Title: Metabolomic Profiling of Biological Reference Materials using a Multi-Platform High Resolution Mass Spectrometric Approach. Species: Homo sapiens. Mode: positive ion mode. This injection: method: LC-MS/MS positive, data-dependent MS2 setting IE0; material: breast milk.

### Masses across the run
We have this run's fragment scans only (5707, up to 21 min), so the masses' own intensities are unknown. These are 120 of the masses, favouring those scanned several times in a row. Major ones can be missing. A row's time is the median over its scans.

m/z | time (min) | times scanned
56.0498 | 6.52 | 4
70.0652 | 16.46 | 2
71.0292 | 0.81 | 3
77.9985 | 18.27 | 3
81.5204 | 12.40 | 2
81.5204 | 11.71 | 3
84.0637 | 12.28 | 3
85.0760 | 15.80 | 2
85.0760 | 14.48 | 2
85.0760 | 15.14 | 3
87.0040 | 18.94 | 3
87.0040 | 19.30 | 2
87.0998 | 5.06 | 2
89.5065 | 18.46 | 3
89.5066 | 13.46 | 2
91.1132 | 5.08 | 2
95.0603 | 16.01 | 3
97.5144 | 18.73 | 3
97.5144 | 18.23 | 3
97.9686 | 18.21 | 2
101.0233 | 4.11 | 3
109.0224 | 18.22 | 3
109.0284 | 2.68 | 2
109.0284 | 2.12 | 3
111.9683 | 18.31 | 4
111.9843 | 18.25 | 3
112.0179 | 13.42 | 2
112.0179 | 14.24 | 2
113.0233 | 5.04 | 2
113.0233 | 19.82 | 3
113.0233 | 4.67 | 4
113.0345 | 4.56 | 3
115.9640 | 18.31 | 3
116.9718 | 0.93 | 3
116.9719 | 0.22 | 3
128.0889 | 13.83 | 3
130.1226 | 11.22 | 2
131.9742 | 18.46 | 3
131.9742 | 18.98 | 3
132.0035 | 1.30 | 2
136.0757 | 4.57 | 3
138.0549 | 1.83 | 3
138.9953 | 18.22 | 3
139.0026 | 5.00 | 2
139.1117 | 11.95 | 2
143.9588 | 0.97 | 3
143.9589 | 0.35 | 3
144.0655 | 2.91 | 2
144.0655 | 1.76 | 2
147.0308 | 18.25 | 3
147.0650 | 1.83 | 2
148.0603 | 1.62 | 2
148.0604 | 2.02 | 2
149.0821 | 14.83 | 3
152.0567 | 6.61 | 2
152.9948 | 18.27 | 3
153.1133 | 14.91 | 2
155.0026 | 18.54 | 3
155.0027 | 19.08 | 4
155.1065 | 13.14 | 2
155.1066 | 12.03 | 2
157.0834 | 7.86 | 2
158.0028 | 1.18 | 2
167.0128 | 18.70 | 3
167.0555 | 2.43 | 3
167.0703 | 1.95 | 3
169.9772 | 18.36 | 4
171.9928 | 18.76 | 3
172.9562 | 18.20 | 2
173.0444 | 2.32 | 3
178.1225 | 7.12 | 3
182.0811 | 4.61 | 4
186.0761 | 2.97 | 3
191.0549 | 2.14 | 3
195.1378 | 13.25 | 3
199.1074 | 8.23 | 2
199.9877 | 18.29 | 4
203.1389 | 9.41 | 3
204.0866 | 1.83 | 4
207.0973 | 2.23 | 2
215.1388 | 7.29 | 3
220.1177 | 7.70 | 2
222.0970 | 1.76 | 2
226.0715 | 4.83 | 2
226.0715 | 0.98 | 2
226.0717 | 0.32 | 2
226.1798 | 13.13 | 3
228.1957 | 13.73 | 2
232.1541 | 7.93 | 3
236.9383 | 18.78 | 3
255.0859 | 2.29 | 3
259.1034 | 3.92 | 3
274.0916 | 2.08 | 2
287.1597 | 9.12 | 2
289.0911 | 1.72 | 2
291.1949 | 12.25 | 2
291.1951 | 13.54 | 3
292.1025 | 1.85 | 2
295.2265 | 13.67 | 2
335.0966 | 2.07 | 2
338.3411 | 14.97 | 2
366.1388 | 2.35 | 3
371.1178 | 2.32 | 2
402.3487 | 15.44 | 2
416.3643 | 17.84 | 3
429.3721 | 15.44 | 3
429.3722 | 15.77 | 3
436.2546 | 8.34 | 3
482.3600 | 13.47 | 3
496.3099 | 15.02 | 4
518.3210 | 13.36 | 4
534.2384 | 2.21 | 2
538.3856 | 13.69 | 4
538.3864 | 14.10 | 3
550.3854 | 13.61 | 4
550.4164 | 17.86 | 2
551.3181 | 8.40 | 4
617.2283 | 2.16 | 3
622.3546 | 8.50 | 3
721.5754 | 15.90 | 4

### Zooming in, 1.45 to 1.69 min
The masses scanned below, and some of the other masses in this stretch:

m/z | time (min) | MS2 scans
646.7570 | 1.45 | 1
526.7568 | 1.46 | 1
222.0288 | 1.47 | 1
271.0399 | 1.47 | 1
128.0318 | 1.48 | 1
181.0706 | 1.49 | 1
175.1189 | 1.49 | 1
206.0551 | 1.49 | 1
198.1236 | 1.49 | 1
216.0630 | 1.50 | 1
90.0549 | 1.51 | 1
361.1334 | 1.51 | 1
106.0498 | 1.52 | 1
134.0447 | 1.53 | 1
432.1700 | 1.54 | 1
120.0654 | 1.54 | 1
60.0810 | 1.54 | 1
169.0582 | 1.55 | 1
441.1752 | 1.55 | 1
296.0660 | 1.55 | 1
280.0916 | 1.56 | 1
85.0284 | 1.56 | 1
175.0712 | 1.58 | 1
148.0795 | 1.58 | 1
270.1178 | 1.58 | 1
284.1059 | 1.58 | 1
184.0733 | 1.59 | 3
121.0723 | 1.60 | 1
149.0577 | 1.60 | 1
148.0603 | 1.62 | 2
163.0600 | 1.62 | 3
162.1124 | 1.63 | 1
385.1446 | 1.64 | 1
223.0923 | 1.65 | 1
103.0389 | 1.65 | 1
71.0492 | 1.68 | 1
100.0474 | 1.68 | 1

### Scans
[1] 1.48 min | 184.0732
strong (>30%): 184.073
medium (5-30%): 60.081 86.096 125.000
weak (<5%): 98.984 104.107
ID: Putatively Phosphocholine (C5H15NO4P, [M]+): C[N+](C)(C)CCOP(=O)(O)O.
Assigned peaks:
60.081 C3H10N+ protonated trimethylamine
86.096 C5H12N+ (H3PO4 lost)
98.984 H4O4P+ (C5H11N lost)
104.107 C5H14NO+ choline
125.000 C2H6O4P+ (C3H9N lost)
184.073 C5H15NO4P+ (precursor)

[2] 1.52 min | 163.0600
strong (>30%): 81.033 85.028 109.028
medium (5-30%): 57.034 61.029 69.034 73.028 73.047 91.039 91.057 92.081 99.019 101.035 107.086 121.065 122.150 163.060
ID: Ion formula C6H11O5+; adduct and structure open.
Assigned peaks:
57.034 C3H5O+
61.029 C2H5O2+
69.034 C4H5O+ (C2H6O4 lost)
73.028 C3H5O2+ (C3H6O3 lost)
81.033 C5H5O+
85.028 C4H5O2+ (C2H6O3 lost)
91.039 C3H7O3+ (C3H4O2 lost)
109.028 C6H5O2+ (3 H2O lost)
163.060 C6H11O5+ (precursor)

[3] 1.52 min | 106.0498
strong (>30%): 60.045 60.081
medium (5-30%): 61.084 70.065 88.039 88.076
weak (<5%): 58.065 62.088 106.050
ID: Likely SERINE, NC(CO)C(=O)O (C3H7NO3, [M+H]+). Class: Carboxylic acids and derivatives. A better scan would help confirm this.
Ranked candidates for C3H7NO3 [M+H]+:
SERINE, NC(CO)C(=O)O (79%)
not listed (21%)
Assigned peaks:
60.045 C2H6NO+ (CH2O2 lost)
88.039 C3H6NO2+ (H2O lost)
106.050 C3H8NO3+ (precursor)

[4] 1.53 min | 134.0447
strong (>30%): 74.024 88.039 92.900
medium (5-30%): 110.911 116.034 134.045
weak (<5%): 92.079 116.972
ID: [M+H]+ of C4H7NO4; probably Aspartic acid, NC(CC(=O)O)C(=O)O or a near isomer. Class: Carboxylic acids and derivatives.
Ranked candidates for C4H7NO4 [M+H]+:
Aspartic acid, NC(CC(=O)O)C(=O)O (47%)
not listed (53%)
Assigned peaks:
74.024 C2H4NO2+ (C2H4O2 lost)
88.039 C3H6NO2+ (CH2O2 lost)
116.034 C4H6NO3+ (H2O lost)
134.045 C4H8NO4+ (precursor)

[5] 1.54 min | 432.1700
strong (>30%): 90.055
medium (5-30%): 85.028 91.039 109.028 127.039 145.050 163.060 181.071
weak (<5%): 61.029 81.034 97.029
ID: Ion formula probably C15H30NO13+.
Assigned peaks:
85.028 C4H5O2+
91.039 C3H7O3+
97.029 C5H5O2+
109.028 C6H5O2+
127.039 C6H7O3+
145.050 C6H9O4+
163.060 C6H11O5+
181.071 C6H13O6+

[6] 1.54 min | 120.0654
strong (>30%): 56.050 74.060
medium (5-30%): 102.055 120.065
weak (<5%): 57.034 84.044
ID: C4H10NO3+; most likely C4H9NO3 as [M+H]+. No structure assigned. Class: Carboxylic acids and derivatives.
Ranked candidates for C4H9NO3 [M+H]+:
threonine, CC(O)C(N)C(=O)O (10%)
not listed (90%)
Assigned peaks:
56.050 C3H6N+ (CH2O2 + H2O lost)
74.060 C3H8NO+ (CH2O2 lost)
102.055 C4H8NO2+ (H2O lost)
120.065 C4H10NO3+ (precursor)

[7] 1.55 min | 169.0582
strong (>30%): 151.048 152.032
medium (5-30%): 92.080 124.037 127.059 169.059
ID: Glutamine, NC(=O)CCC(N)C(=O)O; C5H10N2O3, [M+Na]+. No standard was run. Class: Carboxylic acids and derivatives.
Ranked candidates for C5H10N2O3 [M+Na]+:
Glutamine, NC(=O)CCC(N)C(=O)O (94%)
not listed (6%)
Assigned peaks:
124.037 C4H7NNaO2+ (CH3NO lost)
151.048 C5H8N2NaO2+ (H2O lost)
152.032 C5H7NNaO3+ (NH3 lost)
169.059 C5H10N2NaO3+ (precursor)

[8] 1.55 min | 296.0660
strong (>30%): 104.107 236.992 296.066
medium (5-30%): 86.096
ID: Glycero-3-phosphocholine, C[N+](C)(C)CCOP(=O)([O-])OCC(O)CO; C8H20NO6P, [M+K]+. No standard was run. Class: Glycerophospholipids.
Ranked candidates for C8H20NO6P [M+K]+:
Glycero-3-phosphocholine, C[N+](C)(C)CCOP(=O)([O-])OCC(O)CO (95%)
not listed (5%)
Assigned peaks:
86.096 C5H12N+
104.107 C5H14NO+ choline
236.992 C5H11KO6P+ (*CCOP(=O)([O-])OCC(O)CO)
296.066 C8H20KNO6P+ (precursor)

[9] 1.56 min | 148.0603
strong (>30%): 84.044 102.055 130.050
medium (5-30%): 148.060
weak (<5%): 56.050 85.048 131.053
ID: glutamic acid, C5H9NO4, [M+H]+, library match (level 2). SMILES NC(CCC(=O)O)C(=O)O. (Organic acids and derivatives > Carboxylic acids and derivatives).
Assigned peaks:
56.050 C3H6N+ (C2H4O4 lost)
84.044 C4H6NO+ (CH2O2 + H2O lost)
102.055 C4H8NO2+ (CH2O2 lost)
130.050 C5H8NO3+ (H2O lost)
148.060 C5H10NO4+ (precursor)

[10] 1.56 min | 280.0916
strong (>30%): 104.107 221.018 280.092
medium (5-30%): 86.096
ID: Elutes with scan 8, and together they fit one molecule, C8H20NO6P, as [M+K]+ there and [M+Na]+ here. Glycero-3-phosphocholine, C[N+](C)(C)CCOP(=O)([O-])OCC(O)CO; C8H20NO6P, [M+Na]+. No standard was run. Class: Glycerophospholipids.
Ranked candidates for C8H20NO6P [M+Na]+:
Glycero-3-phosphocholine, C[N+](C)(C)CCOP(=O)([O-])OCC(O)CO (98%)
not listed (2%)
Assigned peaks:
86.096 C5H12N+
104.107 C5H14NO+ choline
221.018 C5H11NaO6P+ (*CCOP(=O)([O-])OCC(O)CO)
280.092 C8H20NNaO6P+ (precursor)

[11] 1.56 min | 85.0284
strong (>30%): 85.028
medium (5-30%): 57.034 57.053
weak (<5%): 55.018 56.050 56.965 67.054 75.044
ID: Ion formula C4H5O2+; adduct and structure open. May be an in-source fragment.
Assigned peaks:
55.018 C3H3O+ (CH2O lost)
57.034 C3H5O+ (CO lost)
85.028 C4H5O2+ (precursor)

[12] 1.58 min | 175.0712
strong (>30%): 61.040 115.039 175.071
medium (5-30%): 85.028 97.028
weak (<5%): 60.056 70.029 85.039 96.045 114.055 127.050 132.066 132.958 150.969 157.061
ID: Ion formula C6H11N2O4+; adduct and structure open.
Assigned peaks:
70.029 C3H4NO+
85.028 C4H5O2+ (C2H6N2O2 lost)
97.028 C5H5O2+ (CH6N2O2 lost)
114.055 C5H8NO2+ (CH3NO2 lost)
115.039 C5H7O3+ (CH4N2O lost)
127.050 C5H7N2O2+ (CH4O2 lost)
175.071 C6H11N2O4+ (precursor)

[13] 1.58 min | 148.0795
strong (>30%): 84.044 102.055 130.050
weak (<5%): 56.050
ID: Likely Glutamine, NC(=O)CCC(N)C(=O)O (C5H10N2O3, [M+H]+). Class: Carboxylic acids and derivatives. What was isolated is the M+1 isotope of that ion.

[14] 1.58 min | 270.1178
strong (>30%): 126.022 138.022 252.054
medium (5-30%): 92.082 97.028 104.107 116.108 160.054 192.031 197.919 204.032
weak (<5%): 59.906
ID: Ion formula probably C9H20NO8+. Another ion of the same compound would help confirm this. Some main peaks are unassigned, so the spectrum may be mixed.

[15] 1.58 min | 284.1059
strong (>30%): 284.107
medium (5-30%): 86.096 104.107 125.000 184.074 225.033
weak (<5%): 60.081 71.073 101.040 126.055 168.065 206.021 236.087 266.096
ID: Precursor loses H2O to 266.096, C3H9N to 225.033. Low-mass fragments fit 104.107 C5H14NO+, 86.096 C5H12N+, 60.081 C3H10N+. No confident formula. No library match.

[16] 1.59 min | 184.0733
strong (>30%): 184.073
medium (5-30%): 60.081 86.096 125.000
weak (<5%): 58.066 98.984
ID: Phosphocholine, C[N+](C)(C)CCOP(=O)([O-])O; C5H15NO4P, [M]+. No standard was run.
Ranked candidates for C5H14NO4P [M]+:
Phosphocholine, C[N+](C)(C)CCOP(=O)([O-])O (97%)
not listed (3%)
Assigned peaks:
60.081 C3H10N+ protonated trimethylamine
86.096 C5H12N+ (H3PO4 lost)
125.000 C2H6O4P+ (C3H9N lost)
184.073 C5H15NO4P+ (precursor)

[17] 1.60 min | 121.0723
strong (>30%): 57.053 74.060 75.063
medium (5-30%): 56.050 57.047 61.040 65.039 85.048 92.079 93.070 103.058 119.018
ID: Low-mass fragments fit 74.060 C3H8NO+, 56.050 C3H6N+. No confident formula. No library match.

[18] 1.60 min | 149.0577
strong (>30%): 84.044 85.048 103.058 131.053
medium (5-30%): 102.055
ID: Low-mass fragments fit 102.055 C4H8NO2+, 84.044 C4H6NO+. No confident formula. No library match.

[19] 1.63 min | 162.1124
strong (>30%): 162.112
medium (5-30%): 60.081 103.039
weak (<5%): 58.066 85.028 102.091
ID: Ion formula C7H16NO3+; adduct and structure open.
Assigned peaks:
58.066 C3H8N+
60.081 C3H10N+
85.028 C4H5O2+
102.091 C5H12NO+ (C2H4O2 lost)
103.039 C4H7O3+ (C3H9N lost)
162.112 C7H16NO3+ (precursor)

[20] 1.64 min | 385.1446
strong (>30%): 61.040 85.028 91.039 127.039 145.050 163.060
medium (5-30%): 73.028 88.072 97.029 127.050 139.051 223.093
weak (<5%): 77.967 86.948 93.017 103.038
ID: C13H25N2O11+; most likely C13H24N2O11 as [M+H]+. No structure assigned. Class: Organooxygen compounds.
Ranked candidates for C13H24N2O11 [M+H]+:
NC(=O)NC1OC(CO)C(OC2OC(CO)C(O)C(O)C2O)C(O)C1O (14%)
not listed (86%)
Assigned peaks:
73.028 C3H5O2+
85.028 C4H5O2+
91.039 C3H7O3+
97.029 C5H5O2+
103.038 C4H7O3+
127.039 C6H7O3+
127.050 C5H7N2O2+
139.051 C6H7N2O2+
145.050 C6H9O4+
163.060 C6H11O5+
223.093 C7H15N2O6+

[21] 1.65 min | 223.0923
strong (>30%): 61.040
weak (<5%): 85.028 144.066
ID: Tentatively NC(=O)NC1OC(CO)C(O)C(O)C1O (C7H14N2O6, [M+H]+). Class: Organooxygen compounds.
Ranked candidates for C7H14N2O6 [M+H]+:
NC(=O)NC1OC(CO)C(O)C(O)C1O (56%)
not listed (44%)
Assigned peaks:
85.028 C4H5O2+

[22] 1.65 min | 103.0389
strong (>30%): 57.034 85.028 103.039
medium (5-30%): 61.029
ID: Ion formula C4H7O3+; adduct and structure open. May be an in-source fragment.
Assigned peaks:
57.034 C3H5O+ (CH2O2 lost)
61.029 C2H5O2+ (C2H2O lost)
85.028 C4H5O2+ (H2O lost)
103.039 C4H7O3+ (precursor)

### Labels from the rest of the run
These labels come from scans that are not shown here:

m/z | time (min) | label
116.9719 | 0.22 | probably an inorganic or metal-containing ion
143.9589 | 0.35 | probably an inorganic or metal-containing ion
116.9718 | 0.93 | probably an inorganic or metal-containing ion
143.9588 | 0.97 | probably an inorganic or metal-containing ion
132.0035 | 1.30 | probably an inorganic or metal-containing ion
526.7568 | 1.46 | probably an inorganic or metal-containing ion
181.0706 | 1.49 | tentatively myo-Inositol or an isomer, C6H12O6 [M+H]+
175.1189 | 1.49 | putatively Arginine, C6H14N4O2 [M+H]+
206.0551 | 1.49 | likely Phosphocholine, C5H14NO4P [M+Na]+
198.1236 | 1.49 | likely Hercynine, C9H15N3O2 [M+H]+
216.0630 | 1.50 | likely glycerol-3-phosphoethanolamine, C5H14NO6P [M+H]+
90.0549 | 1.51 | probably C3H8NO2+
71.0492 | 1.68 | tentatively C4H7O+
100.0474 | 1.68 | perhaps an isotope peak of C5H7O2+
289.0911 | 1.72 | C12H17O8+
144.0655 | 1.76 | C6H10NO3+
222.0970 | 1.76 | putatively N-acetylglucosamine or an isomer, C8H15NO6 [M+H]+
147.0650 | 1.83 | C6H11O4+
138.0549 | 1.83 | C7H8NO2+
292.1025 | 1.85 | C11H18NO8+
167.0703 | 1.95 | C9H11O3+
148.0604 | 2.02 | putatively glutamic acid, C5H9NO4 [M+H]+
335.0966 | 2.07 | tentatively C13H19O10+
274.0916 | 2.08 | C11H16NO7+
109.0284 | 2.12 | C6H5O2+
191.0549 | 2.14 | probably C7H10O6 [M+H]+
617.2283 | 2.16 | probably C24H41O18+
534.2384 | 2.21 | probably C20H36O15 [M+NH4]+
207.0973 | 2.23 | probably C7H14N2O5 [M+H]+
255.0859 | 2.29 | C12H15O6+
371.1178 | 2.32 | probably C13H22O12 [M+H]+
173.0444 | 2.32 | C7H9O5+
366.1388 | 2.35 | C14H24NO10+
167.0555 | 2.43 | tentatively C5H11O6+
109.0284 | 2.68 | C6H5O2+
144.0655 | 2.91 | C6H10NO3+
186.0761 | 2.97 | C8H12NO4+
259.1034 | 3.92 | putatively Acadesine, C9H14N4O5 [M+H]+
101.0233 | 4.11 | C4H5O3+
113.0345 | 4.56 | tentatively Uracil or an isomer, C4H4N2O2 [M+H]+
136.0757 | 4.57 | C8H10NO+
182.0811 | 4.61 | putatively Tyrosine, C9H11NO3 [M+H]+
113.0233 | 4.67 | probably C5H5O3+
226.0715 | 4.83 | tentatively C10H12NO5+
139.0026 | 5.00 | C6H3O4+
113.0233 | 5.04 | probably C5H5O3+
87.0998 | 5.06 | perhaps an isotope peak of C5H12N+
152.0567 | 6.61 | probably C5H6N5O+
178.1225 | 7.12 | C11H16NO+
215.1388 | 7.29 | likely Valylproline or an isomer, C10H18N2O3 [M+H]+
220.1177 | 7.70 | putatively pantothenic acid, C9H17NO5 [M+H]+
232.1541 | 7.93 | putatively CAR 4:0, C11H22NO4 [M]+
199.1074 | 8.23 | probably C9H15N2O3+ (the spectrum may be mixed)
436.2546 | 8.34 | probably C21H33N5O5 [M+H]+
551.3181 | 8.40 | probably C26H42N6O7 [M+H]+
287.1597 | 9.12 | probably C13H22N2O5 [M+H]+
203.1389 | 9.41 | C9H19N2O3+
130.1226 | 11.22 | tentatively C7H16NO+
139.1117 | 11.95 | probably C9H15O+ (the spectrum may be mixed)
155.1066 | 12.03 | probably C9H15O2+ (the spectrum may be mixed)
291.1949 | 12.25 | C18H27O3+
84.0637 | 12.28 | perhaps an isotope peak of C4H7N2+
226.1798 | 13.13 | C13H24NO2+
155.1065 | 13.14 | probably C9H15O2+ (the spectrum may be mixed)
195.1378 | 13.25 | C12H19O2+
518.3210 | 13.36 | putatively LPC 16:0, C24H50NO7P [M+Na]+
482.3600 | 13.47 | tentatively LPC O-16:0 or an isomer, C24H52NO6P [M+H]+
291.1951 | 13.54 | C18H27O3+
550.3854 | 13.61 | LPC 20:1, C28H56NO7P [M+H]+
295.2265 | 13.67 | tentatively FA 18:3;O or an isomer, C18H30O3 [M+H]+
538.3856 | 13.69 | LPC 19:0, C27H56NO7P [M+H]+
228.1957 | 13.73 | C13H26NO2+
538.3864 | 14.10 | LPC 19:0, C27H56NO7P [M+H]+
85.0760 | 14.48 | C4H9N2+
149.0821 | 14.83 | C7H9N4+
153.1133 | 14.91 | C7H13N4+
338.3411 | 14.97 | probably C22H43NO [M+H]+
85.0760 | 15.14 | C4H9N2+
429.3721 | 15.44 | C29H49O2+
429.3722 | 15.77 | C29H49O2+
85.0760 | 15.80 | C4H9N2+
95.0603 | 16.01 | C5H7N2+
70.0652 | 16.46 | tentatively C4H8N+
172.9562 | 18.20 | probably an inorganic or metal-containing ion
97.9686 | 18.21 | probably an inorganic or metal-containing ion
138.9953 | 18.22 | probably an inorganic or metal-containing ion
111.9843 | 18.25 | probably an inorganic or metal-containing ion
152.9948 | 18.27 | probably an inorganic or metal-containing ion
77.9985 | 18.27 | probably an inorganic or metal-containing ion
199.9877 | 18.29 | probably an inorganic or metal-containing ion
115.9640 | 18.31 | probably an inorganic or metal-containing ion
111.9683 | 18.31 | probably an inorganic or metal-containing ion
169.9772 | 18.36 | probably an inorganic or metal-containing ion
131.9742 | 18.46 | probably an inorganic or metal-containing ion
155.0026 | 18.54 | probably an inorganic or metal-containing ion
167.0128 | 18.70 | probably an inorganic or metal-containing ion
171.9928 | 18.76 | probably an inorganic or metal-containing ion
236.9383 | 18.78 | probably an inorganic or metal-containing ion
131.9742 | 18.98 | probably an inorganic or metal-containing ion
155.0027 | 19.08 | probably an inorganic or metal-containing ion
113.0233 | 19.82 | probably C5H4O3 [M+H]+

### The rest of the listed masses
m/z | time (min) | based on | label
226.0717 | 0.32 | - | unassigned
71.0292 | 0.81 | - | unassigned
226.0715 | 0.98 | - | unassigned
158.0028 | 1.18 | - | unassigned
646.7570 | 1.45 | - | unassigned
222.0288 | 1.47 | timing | probably [M+K]+ of the molecule that gives 206.0551 (likely Phosphocholine)
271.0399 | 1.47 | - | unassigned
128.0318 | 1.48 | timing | probably [M+Na]+ of the molecule that gives 106.0498 (likely SERINE)
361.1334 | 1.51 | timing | probably [2M+H]+ of the molecule that gives 181.0706 (tentatively myo-Inositol or an isomer)
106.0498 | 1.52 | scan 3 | likely SERINE, C3H7NO3 [M+H]+
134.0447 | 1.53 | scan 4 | likely Aspartic acid or an isomer, C4H7NO4 [M+H]+
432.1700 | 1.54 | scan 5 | tentatively C15H30NO13+
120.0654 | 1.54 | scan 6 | probably C4H9NO3 [M+H]+
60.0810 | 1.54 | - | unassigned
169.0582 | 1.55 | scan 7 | Glutamine, C5H10N2O3 [M+Na]+
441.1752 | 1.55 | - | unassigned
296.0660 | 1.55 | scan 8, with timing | probably [M+K]+ of the molecule that gives 280.0916 (Glycero-3-phosphocholine)
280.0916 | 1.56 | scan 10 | Glycero-3-phosphocholine, C8H20NO6P [M+Na]+
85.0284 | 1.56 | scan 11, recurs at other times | C4H5O2+ (perhaps background, or a peak's tail)
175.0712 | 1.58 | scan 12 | C6H11N2O4+
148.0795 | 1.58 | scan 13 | perhaps an isotope peak of C5H11N2O3+
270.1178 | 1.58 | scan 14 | tentatively C9H20NO8+ (the spectrum may be mixed)
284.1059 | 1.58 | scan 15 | unassigned
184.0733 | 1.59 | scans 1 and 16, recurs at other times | putatively Phosphocholine, C5H15NO4P [M]+ (perhaps background, or a peak's tail)
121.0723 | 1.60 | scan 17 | unassigned
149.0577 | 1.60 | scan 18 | unassigned
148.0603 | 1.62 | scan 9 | putatively glutamic acid, C5H9NO4 [M+H]+
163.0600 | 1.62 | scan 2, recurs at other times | C6H11O5+ (perhaps background, or a peak's tail)
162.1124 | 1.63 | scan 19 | C7H16NO3+
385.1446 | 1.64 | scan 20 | probably C13H24N2O11 [M+H]+
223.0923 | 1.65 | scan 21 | tentatively NC(=O)NC1OC(CO)C(O)C(O)C1O, C7H14N2O6 [M+H]+
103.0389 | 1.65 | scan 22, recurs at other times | C4H7O3+ (perhaps background, or a peak's tail)
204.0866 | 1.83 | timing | probably [M+H-H2O]+ of the molecule that gives 222.0970 (putatively N-acetylglucosamine or an isomer)
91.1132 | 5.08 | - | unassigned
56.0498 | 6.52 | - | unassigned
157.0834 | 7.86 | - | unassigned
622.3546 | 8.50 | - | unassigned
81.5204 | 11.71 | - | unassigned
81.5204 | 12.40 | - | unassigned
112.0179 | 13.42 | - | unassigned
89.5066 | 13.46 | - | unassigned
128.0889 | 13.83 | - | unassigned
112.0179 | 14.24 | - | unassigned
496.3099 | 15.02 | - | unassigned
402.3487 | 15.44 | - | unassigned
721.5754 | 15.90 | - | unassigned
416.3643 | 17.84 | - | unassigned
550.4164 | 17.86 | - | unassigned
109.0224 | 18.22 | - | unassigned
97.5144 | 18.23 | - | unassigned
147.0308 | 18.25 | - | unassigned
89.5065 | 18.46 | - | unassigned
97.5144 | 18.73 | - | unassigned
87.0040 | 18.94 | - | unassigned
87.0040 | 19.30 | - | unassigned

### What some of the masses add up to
- At 1.49 min, 2 masses probably come from one molecule, tentatively myo-Inositol or an isomer (C6H12O6): 181.0706 [M+H]+ and 361.1334 [2M+H]+.
- At 1.49 min, 2 masses probably come from one molecule, likely Phosphocholine (C5H14NO4P): 206.0551 [M+Na]+ and 222.0288 [M+K]+.
- At 1.52 min, 2 masses probably come from one molecule, likely SERINE (C3H7NO3): 106.0498 [M+H]+ and 128.0318 [M+Na]+.
- At 1.56 min, 2 masses probably come from one molecule, Glycero-3-phosphocholine (C8H20NO6P): 280.0916 [M+Na]+ and 296.0660 [M+K]+.
- At 1.76 min, 2 masses probably come from one molecule, putatively N-acetylglucosamine or an isomer (C8H15NO6): 222.0970 [M+H]+ and 204.0866 [M+H-H2O]+.